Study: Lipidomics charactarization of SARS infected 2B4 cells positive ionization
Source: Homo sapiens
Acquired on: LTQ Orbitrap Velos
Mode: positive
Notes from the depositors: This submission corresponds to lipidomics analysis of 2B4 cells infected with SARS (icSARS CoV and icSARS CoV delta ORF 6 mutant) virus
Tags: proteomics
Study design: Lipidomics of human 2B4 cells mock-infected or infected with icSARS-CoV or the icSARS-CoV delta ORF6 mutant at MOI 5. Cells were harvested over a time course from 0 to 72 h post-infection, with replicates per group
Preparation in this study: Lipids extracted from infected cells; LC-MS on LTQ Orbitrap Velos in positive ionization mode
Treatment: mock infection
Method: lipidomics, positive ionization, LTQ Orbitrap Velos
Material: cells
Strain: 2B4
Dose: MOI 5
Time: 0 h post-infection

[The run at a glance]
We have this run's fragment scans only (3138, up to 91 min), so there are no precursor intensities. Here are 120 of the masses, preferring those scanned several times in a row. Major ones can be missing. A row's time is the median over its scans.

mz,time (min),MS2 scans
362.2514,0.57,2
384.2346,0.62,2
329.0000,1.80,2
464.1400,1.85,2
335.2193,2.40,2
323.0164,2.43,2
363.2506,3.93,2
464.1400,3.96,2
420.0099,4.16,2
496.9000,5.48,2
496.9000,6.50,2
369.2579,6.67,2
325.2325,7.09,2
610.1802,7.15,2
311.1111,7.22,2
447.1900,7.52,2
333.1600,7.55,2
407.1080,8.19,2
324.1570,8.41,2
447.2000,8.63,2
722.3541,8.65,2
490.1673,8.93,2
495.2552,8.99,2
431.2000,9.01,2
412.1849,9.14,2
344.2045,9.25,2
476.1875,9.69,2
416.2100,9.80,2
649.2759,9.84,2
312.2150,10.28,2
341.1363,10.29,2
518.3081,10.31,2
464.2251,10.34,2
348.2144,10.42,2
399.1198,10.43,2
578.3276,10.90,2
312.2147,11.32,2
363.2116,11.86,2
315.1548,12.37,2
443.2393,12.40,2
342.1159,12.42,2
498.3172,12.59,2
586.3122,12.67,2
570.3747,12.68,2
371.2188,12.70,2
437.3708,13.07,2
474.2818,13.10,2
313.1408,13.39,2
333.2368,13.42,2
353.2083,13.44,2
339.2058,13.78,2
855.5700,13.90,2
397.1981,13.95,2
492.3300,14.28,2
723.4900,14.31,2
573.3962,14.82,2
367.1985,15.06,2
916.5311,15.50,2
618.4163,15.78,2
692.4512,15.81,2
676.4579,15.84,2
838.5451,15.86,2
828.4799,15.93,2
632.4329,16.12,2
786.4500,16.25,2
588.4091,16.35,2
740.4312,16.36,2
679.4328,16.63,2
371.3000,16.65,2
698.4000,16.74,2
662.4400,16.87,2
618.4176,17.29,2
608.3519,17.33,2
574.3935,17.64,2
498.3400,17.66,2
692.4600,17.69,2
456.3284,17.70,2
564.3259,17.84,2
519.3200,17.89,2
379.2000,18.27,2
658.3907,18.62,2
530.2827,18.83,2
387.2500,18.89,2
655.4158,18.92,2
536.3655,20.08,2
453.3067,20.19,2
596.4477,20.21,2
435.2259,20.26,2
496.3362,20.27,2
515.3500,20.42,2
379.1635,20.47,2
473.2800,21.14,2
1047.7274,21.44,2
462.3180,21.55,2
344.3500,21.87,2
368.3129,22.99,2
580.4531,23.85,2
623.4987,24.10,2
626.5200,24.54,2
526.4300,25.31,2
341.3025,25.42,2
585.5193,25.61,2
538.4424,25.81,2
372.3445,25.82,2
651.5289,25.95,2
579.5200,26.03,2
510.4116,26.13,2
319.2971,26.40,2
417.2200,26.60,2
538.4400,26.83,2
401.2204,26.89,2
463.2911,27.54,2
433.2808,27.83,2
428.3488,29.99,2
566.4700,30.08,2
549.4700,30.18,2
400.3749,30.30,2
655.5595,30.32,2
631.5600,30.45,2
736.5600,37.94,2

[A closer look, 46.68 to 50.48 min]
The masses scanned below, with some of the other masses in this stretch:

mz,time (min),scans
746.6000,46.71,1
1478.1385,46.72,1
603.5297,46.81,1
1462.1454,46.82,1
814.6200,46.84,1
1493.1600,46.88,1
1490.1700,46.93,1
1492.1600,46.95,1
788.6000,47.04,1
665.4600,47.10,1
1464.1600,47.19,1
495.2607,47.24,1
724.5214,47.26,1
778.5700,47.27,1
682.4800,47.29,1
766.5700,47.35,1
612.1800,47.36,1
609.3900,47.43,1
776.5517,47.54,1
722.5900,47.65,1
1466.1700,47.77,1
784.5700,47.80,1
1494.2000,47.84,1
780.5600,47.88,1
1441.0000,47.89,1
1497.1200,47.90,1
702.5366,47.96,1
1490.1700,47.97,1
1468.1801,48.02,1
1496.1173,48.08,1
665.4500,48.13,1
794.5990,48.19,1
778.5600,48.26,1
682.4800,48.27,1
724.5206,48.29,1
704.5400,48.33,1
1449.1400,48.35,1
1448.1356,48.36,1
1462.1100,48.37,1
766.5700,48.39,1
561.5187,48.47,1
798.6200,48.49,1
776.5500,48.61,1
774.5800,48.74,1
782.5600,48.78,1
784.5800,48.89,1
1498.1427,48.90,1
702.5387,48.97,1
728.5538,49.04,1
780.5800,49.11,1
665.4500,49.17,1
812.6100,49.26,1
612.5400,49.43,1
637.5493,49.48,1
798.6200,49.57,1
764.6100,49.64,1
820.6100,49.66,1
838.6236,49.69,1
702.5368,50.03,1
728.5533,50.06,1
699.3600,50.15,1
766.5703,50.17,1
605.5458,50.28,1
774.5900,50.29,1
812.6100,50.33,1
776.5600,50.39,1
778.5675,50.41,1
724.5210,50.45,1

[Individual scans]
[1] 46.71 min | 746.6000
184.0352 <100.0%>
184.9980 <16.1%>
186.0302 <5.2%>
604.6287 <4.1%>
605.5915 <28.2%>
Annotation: Ion formula probably C42H85NO7P+. Confidence 0.81.
Peak assignments: 184.0352 = C4H11NO5P+; 184.9980 = C7H6O4P+; 186.0302 = C7H9NO3P+

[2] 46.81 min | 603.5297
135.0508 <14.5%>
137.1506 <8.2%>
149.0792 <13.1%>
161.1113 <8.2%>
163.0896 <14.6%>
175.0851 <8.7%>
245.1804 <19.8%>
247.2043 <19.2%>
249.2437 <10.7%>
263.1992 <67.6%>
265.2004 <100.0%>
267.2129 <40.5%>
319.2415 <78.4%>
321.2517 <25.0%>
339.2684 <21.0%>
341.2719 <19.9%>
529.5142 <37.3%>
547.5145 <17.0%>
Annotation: Ion formula probably C39H71O4+.

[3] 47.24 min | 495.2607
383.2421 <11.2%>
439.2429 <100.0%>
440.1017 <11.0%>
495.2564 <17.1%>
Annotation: Ion formula probably C30H40O4P+. A better scan would help confirm this.

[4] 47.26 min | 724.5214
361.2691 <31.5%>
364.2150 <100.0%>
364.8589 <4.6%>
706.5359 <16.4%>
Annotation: Ion formula C41H75NO7P+; adduct and structure open. A better scan would help confirm this. Confidence 0.98.

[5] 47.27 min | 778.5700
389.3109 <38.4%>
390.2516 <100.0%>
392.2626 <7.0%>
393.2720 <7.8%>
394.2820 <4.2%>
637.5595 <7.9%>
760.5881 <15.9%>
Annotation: Probably PE O-40:6, C45H80NO7P, as [M+H]+. Confidence 0.77.
Peak assignments: 393.2720 = C20H42O5P+

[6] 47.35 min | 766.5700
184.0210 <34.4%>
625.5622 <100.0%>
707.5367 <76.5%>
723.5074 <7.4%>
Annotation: Ion formula probably C44H81NO7P+. A better scan would help confirm this.

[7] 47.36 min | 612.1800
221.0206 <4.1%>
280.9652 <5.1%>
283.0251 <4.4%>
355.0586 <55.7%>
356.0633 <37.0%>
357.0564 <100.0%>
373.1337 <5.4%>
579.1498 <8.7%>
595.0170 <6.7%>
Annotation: Likely siloxane background ion. A better scan would help confirm this. Confidence 0.93.

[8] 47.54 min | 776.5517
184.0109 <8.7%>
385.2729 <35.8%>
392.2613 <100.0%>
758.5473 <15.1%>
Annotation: Ion formula probably C45H79NO7P+. A better scan would help confirm this.

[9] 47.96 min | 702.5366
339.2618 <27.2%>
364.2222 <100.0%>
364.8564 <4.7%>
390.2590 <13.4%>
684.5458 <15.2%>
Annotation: Ion formula probably C39H77NO7P+. Confidence 0.80. Class: Glycerophospholipids. A better scan would help confirm this.
Peak assignments: 339.2618 = C17H40O4P+; 364.2222 = C17H35NO5P+

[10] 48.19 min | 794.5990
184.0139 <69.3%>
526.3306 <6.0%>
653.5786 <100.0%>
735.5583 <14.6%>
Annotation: Ion formula probably C46H85NO7P+. A better scan would help confirm this.

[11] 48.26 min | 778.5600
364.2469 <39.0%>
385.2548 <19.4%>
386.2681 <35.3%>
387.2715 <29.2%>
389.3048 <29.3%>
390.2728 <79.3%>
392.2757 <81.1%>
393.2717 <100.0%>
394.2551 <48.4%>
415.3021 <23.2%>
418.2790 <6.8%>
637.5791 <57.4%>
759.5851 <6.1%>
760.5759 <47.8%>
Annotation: Ion formula probably C45H79NO7P+. What was isolated is the M+2 isotope of that ion. Confidence 0.63.

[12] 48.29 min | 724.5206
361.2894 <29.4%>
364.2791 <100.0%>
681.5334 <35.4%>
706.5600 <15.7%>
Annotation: Ion formula probably C41H75NO7P+. A better scan would help confirm this.

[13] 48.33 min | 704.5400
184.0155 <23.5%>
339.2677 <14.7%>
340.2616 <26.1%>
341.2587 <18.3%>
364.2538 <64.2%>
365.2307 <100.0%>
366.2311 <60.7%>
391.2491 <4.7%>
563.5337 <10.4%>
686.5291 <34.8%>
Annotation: Ion formula probably C42H74NO7+. A better scan would help confirm this. Confidence 0.73.
Peak assignments: 339.2677 = C24H35O+; 340.2616 = C23H34NO+; 365.2307 = C21H33O5+; 366.2311 = C28H30+•; 563.5337 = C37H71O3+; 686.5291 = C42H72NO6+ loss of H2O

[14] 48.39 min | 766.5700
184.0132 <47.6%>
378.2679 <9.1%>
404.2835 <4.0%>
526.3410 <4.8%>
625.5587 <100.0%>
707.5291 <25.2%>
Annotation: Ion formula probably C44H81NO7P+. A better scan would help confirm this.

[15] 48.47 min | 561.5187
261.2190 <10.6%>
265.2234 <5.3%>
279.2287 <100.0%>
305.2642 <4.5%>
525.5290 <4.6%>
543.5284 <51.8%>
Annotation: Likely formula C37H68O3 ([M+H]+, ion C37H69O3+). A better scan would help confirm this. Confidence 0.75.
Peak assignments: 261.2190 = C18H29O+; 279.2287 = C18H31O2+

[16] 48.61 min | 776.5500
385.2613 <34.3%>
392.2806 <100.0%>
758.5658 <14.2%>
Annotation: Ion formula probably C45H79NO7P+. A better scan would help confirm this. Confidence 0.75.

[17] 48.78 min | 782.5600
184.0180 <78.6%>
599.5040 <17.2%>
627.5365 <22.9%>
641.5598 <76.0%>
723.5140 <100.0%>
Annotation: Ion formula probably C44H81NO8P+. A better scan would help confirm this. Confidence 0.70.
Peak assignments: 599.5040 = C42H65NO+•; 641.5598 = C39H78O4P+; 723.5140 = C41H74NO7P+•

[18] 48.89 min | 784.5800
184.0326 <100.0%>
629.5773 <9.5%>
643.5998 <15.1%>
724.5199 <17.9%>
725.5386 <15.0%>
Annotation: Ion formula probably C44H83NO8P+.

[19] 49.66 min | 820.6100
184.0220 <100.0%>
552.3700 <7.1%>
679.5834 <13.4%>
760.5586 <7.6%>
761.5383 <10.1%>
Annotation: Ion formula probably C46H88NNaO7P+. Another ion of the same compound would help confirm this.

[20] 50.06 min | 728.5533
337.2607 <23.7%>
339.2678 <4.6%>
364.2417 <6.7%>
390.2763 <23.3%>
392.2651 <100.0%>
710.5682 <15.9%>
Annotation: Likely formula C41H78NO7P ([M+H]+, ion C41H79NO7P+). A better scan would help confirm this. Confidence 0.84.
Peak assignments: 390.2763 = C27H36NO+

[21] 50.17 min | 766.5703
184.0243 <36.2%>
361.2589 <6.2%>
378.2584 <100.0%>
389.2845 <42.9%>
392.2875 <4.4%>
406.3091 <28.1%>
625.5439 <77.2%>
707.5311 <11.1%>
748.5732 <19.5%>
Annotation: Ion formula probably C44H81NO7P+. A better scan would help confirm this.

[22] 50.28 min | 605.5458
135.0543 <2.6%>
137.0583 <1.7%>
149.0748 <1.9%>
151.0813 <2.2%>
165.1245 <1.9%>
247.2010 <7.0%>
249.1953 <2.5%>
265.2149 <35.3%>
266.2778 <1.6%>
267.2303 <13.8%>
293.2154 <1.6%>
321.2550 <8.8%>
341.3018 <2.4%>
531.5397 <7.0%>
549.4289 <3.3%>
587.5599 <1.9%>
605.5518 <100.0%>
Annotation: Formula candidates: C39H73O4+ 0.65. If right, neutral C39H72O4, [M+H]+. If C39H73O4+: fragment formulas: 341.3018 C21H41O3+, 321.2550 C24H33+, 267.2303 C17H31O2+, 265.2149 C17H29O2+, 137.0583 C8H9O2+.

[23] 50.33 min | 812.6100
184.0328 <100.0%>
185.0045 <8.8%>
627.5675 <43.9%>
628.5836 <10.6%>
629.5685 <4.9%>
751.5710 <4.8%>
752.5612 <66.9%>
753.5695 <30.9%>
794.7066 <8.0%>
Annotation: Ion formula probably C46H87NO8P+. A better scan would help confirm this.

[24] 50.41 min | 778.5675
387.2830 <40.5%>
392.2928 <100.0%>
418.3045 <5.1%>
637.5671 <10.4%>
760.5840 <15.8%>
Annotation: Ion formula C45H81NO7P+; adduct and structure open. Confidence 0.94. Class: Glycerophospholipids. A better scan would help confirm this.
Peak assignments: 392.2928 = C27H38NO+; 418.3045 = C22H45NO4P+

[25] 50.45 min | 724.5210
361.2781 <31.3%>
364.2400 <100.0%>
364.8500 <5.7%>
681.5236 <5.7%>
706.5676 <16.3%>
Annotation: Ion formula probably C41H75NO7P+. A better scan would help confirm this.

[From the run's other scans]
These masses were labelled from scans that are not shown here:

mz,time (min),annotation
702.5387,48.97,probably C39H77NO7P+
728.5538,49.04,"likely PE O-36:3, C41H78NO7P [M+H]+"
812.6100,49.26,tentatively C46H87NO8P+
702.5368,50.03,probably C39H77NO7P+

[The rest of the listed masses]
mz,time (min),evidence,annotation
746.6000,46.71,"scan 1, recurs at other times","tentatively C42H85NO7P+ (perhaps background, or a peak's tail)"
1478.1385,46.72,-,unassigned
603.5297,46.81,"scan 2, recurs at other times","tentatively C39H71O4+ (perhaps background, or a peak's tail)"
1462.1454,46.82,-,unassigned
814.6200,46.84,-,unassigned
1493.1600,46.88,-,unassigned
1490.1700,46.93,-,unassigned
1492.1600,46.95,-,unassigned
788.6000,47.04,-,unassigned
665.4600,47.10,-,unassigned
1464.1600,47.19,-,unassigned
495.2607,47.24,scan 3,tentatively C30H40O4P+
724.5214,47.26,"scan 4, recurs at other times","probably C41H75NO7P+ (perhaps background, or a peak's tail)"
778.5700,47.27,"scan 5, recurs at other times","likely PE O-40:6, C45H80NO7P [M+H]+ (perhaps background, or a peak's tail)"
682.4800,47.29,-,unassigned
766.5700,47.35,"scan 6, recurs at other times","tentatively C44H81NO7P+ (perhaps background, or a peak's tail)"
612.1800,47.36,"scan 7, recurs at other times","probably a siloxane background ion (perhaps background, or a peak's tail)"
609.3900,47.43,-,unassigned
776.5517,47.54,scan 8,tentatively C45H79NO7P+
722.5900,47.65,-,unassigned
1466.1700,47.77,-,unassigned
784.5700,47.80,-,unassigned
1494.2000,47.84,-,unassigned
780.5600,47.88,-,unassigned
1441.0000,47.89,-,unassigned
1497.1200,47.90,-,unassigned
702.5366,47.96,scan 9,tentatively C39H77NO7P+
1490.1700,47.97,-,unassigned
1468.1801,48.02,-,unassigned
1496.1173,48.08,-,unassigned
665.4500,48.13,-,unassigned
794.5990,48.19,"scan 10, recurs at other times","tentatively C46H85NO7P+ (perhaps background, or a peak's tail)"
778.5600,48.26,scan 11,perhaps an isotope peak of C45H79NO7P+
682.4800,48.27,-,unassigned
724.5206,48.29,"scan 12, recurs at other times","tentatively C41H75NO7P+ (perhaps background, or a peak's tail)"
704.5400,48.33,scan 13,tentatively C42H74NO7+
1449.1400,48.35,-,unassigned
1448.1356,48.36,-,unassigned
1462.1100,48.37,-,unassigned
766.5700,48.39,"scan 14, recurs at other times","tentatively C44H81NO7P+ (perhaps background, or a peak's tail)"
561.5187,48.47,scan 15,probably C37H68O3 [M+H]+
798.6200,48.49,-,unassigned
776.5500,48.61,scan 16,tentatively C45H79NO7P+
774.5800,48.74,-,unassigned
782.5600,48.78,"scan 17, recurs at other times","tentatively C44H81NO8P+ (perhaps background, or a peak's tail)"
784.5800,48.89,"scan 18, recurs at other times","tentatively C44H83NO8P+ (perhaps background, or a peak's tail)"
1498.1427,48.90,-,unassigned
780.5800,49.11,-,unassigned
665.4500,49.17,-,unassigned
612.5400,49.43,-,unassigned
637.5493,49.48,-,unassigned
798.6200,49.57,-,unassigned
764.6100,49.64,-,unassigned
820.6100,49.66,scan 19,tentatively C46H88NNaO7P+
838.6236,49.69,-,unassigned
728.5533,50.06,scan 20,probably C41H78NO7P [M+H]+
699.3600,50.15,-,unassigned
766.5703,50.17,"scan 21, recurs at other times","tentatively C44H81NO7P+ (perhaps background, or a peak's tail)"
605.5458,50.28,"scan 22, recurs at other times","unassigned (perhaps background, or a peak's tail)"
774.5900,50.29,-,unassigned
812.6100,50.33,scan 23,tentatively C46H87NO8P+
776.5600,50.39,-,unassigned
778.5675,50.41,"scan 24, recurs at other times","probably C45H81NO7P+ (perhaps background, or a peak's tail)"
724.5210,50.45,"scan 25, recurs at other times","tentatively C41H75NO7P+ (perhaps background, or a peak's tail)"